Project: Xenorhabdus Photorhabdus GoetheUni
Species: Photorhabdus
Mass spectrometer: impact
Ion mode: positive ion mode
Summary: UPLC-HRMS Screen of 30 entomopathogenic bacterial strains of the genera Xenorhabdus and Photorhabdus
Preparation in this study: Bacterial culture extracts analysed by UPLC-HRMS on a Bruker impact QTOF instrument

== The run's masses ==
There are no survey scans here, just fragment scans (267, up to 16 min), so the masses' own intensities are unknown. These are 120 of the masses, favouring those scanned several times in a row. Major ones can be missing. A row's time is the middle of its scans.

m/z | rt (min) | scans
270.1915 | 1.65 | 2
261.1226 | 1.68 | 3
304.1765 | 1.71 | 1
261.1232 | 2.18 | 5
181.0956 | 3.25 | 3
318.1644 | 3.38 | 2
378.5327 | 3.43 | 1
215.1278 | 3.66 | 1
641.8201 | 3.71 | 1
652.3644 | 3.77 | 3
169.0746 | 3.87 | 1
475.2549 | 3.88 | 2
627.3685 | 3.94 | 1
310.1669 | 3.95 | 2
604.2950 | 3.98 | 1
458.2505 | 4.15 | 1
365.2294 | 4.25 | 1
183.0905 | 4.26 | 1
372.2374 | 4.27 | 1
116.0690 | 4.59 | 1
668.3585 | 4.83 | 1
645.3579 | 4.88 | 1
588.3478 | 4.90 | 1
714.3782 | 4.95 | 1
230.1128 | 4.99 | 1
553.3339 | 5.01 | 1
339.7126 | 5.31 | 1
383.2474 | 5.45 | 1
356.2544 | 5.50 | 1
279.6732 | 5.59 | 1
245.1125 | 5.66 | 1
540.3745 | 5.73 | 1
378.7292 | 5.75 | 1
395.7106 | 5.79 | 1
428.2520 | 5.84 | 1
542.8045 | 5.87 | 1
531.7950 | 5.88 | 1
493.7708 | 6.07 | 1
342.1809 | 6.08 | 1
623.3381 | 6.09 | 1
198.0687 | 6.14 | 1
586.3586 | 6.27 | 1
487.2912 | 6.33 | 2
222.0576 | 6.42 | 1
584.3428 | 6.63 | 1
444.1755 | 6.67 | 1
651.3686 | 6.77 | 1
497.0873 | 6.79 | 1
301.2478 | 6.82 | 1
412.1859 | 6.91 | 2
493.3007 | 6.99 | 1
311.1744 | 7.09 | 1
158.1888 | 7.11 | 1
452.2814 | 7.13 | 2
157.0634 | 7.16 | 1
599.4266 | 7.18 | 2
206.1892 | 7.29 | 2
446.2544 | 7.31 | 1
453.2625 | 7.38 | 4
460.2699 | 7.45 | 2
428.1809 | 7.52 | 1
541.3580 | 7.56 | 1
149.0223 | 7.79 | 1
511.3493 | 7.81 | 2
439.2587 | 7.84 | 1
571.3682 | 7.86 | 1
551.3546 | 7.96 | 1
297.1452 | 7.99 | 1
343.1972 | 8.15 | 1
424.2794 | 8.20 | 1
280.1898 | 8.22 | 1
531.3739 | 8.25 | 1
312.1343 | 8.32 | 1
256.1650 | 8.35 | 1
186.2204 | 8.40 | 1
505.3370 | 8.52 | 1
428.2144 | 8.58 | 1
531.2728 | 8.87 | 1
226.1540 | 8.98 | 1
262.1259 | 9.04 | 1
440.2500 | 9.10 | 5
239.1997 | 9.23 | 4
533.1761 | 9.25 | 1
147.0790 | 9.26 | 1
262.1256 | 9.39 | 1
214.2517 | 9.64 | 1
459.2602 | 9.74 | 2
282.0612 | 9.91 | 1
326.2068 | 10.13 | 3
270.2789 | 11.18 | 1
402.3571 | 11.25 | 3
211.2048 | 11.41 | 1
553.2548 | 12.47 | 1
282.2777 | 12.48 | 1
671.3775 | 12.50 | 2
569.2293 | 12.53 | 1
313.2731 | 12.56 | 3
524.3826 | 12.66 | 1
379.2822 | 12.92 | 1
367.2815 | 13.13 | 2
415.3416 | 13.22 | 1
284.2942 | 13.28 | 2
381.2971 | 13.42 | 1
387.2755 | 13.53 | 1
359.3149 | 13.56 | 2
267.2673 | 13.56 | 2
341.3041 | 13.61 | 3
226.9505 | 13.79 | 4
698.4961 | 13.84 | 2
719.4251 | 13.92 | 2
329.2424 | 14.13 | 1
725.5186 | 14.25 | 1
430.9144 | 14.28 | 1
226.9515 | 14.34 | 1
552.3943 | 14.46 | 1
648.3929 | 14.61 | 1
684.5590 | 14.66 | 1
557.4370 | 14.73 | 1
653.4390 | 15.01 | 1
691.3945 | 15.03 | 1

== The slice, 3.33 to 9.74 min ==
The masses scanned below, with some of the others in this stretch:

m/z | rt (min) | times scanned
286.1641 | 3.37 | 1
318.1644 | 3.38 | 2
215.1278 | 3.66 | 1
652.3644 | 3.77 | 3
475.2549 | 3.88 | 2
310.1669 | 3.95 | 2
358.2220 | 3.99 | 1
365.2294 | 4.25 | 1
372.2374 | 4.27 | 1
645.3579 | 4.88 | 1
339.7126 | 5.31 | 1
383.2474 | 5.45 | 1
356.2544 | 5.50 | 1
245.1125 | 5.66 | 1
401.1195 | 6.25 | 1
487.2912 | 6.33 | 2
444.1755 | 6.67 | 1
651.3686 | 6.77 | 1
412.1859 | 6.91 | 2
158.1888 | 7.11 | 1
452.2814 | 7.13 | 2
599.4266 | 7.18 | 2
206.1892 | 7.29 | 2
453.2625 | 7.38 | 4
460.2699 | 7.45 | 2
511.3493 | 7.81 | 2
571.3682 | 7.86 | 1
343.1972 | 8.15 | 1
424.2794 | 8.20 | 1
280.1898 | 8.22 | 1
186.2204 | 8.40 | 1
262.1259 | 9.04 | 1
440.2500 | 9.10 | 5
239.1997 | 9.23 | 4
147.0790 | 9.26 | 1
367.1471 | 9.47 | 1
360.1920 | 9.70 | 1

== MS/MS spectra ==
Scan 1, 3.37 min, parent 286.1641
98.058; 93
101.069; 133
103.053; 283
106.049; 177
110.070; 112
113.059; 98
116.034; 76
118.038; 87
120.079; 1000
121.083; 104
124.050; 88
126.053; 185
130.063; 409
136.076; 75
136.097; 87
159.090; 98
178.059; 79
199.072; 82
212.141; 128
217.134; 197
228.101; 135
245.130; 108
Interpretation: Low-mass fragments fit 101.069 C4H9N2O+. Tentative formulas, best first: C15H20N5O+ 0.15.

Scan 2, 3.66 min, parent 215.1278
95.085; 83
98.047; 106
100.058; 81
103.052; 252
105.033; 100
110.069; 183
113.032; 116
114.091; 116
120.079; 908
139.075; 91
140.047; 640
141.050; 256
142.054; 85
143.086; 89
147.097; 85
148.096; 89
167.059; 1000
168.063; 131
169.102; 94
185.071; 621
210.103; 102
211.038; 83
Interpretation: Unknown.

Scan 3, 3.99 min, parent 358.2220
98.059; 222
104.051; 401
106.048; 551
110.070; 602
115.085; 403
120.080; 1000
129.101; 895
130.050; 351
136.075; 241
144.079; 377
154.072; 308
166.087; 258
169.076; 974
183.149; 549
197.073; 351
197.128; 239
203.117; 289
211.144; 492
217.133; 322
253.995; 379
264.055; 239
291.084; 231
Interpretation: Low-mass fragments fit 115.085 C5H11N2O+, 106.048 C3H8NO3+.

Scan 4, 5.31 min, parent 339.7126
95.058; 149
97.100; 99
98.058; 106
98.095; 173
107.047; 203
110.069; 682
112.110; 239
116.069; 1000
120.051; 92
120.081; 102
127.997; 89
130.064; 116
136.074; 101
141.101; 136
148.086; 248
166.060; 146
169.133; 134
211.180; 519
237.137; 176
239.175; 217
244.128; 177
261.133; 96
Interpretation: Low-mass fragments fit 116.069 C5H10NO2+, 112.110 C7H14N+, 98.095 C6H12N+, 97.100 C7H13+.

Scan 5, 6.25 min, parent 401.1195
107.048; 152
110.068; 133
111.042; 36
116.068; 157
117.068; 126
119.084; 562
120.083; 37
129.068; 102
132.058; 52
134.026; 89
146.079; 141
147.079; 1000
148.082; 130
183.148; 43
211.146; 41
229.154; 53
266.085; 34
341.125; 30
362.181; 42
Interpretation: Low-mass fragments fit 146.079 C6H12NO3+, 116.068 C5H10NO2+.

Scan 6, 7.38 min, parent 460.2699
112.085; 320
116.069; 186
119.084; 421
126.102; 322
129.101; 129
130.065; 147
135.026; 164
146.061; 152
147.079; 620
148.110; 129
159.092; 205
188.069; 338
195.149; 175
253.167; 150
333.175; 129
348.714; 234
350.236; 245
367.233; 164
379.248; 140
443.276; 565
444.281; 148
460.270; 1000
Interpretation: Low-mass fragments fit 116.069 C5H10NO2+.

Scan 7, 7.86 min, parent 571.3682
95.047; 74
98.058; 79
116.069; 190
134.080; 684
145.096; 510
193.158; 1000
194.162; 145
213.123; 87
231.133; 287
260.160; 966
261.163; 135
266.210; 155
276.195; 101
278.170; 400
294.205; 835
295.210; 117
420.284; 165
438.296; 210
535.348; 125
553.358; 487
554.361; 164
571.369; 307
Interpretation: Precursor loses H2O to 553.358, 2 H2O to 535.348. Low-mass fragments fit 116.069 C5H10NO2+. Tentative formulas, best first: C33H51N2O6+ 0.22.

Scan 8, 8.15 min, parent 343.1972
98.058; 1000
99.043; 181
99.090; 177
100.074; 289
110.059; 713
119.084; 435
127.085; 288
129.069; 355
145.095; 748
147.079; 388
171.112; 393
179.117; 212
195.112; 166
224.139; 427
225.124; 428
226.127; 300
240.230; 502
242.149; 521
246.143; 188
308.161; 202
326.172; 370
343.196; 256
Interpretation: Precursor loses NH3 to 326.172. Tentative formulas, best first: C20H27N2O3+ 0.63; C15H27N4O5+ 0.25; C18H28N2NaO3+ 0.12. The first would be C20H26N2O3 as [M+H]+. Assuming C20H27N2O3+: assigned ions: 326.172 C20H24NO3+, 308.161 C20H22NO2+, 242.149 C16H20NO+, 195.112 C10H15N2O2+, 179.117 C10H15N2O+, 171.112 C8H15N2O2+, 147.079 C10H11O+, 145.095 C6H13N2O2+, 129.069 C10H9+, 127.085 C6H11N2O+, 119.084 C9H11+, 110.059 C6H8NO+, 100.074 C5H10NO+, 99.090 C5H11N2+, 99.043 C5H7O2+, 98.058 C5H8NO+.

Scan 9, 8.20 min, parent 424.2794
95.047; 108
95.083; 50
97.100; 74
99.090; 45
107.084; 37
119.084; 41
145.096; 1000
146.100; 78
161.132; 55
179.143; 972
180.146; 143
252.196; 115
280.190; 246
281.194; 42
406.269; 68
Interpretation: Best ion formula, uncertain: C22H38N3O5+. Estimated probability 0.51.
Assigned peaks:
- 406.269 = C22H36N3O4+ (loss of H2O)
- 252.196 = C15H26NO2+ (loss of C7H12N2O3)
- 179.143 = C12H19O+
- 161.132 = C12H17+
- 145.096 = C6H13N2O2+
- 119.084 = C9H11+
- 99.090 = C5H11N2+
- 97.100 = C7H13+
- 95.083 = C7H11+
- 95.047 = C6H7O+

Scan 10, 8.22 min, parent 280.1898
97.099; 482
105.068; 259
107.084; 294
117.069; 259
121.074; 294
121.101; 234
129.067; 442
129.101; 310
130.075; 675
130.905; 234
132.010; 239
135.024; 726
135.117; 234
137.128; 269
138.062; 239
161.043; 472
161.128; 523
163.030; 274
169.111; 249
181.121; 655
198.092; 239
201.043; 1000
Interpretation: Best ion formula, uncertain: C16H26NO3+.

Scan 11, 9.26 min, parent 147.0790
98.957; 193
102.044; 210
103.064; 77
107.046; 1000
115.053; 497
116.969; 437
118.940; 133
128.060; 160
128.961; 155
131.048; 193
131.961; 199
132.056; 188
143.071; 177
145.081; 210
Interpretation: Best ion formula, uncertain: C10H11O+. Some main peaks are unassigned, so the spectrum may be mixed.

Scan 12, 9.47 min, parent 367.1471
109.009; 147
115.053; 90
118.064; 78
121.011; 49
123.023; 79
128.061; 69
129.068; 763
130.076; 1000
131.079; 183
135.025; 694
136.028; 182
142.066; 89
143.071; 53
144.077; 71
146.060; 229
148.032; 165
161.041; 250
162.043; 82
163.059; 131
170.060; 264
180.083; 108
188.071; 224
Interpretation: Best ion formula, uncertain: C17H23N2O7+. The call may need more than this one scan. Estimated probability 0.66.
Assigned peaks:
- 188.071 = C11H10NO2+ (loss of C6H13NO5)
- 170.060 = C11H8NO+ (loss of C6H15NO6)
- 163.059 = C6H11O5+
- 161.041 = C6H9O5+
- 146.060 = C9H8NO+
- 129.068 = C10H9+
- 121.011 = C3H5O5+
- 118.064 = C8H8N+
- 115.053 = C9H7+

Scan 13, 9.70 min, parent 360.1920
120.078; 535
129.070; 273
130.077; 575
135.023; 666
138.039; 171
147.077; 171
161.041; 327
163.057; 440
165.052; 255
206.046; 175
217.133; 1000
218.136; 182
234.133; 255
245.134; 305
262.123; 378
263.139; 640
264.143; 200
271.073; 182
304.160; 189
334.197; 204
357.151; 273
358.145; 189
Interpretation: Best ion formula, uncertain: C19H26N3O4+. A better scan would help confirm this. Estimated probability 0.67.
Assigned peaks:
- 304.160 = C16H22N3O3+ (loss of C3H4O)
- 217.133 = C13H17N2O+ (loss of C6H9NO3)
- 165.052 = C9H9O3+ (loss of C10H17N3O)
- 147.077 = C5H11N2O3+
- 129.070 = C10H9+
Chance of each structure for C19H25N3O4 [M+H]+:
- Pro-Phe-Pro, O=C(NC(Cc1ccccc1)C(=O)N1CCCC1C(=O)O)C1CCCN1: 36%
- Phe-Pro-Pro, NC(Cc1ccccc1)C(=O)N1CCCC1C(=O)N1CCCC1C(=O)O: 5%
- not listed: 59%

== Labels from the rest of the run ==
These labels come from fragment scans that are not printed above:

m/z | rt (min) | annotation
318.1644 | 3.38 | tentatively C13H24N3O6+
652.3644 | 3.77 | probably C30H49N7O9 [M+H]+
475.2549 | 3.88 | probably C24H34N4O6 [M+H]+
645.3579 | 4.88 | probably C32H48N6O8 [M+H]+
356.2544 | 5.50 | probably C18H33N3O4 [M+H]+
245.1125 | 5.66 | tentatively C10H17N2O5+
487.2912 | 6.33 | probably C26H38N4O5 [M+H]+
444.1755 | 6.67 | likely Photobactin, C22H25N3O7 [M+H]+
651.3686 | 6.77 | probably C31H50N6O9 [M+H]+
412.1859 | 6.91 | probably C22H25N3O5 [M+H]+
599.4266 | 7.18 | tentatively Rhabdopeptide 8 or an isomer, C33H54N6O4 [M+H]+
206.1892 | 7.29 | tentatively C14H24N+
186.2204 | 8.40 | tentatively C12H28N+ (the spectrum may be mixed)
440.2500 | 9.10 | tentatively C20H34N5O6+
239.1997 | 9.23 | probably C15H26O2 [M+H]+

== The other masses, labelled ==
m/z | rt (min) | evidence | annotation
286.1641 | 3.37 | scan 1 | unknown
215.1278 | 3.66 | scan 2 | unknown
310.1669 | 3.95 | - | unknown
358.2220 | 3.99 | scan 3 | unknown
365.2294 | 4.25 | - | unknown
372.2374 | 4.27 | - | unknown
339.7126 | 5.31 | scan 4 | unknown
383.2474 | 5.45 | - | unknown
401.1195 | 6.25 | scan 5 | unknown
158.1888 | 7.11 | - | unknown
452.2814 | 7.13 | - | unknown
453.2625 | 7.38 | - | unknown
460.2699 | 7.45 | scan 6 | unknown
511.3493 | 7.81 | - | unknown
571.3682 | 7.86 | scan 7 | unknown
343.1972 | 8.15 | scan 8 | unknown
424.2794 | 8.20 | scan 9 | tentatively C22H38N3O5+
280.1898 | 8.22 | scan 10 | tentatively C16H26NO3+
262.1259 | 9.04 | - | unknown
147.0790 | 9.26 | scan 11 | tentatively C10H11O+ (the spectrum may be mixed)
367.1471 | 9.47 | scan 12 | tentatively C17H23N2O7+
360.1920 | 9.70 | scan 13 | tentatively C19H26N3O4+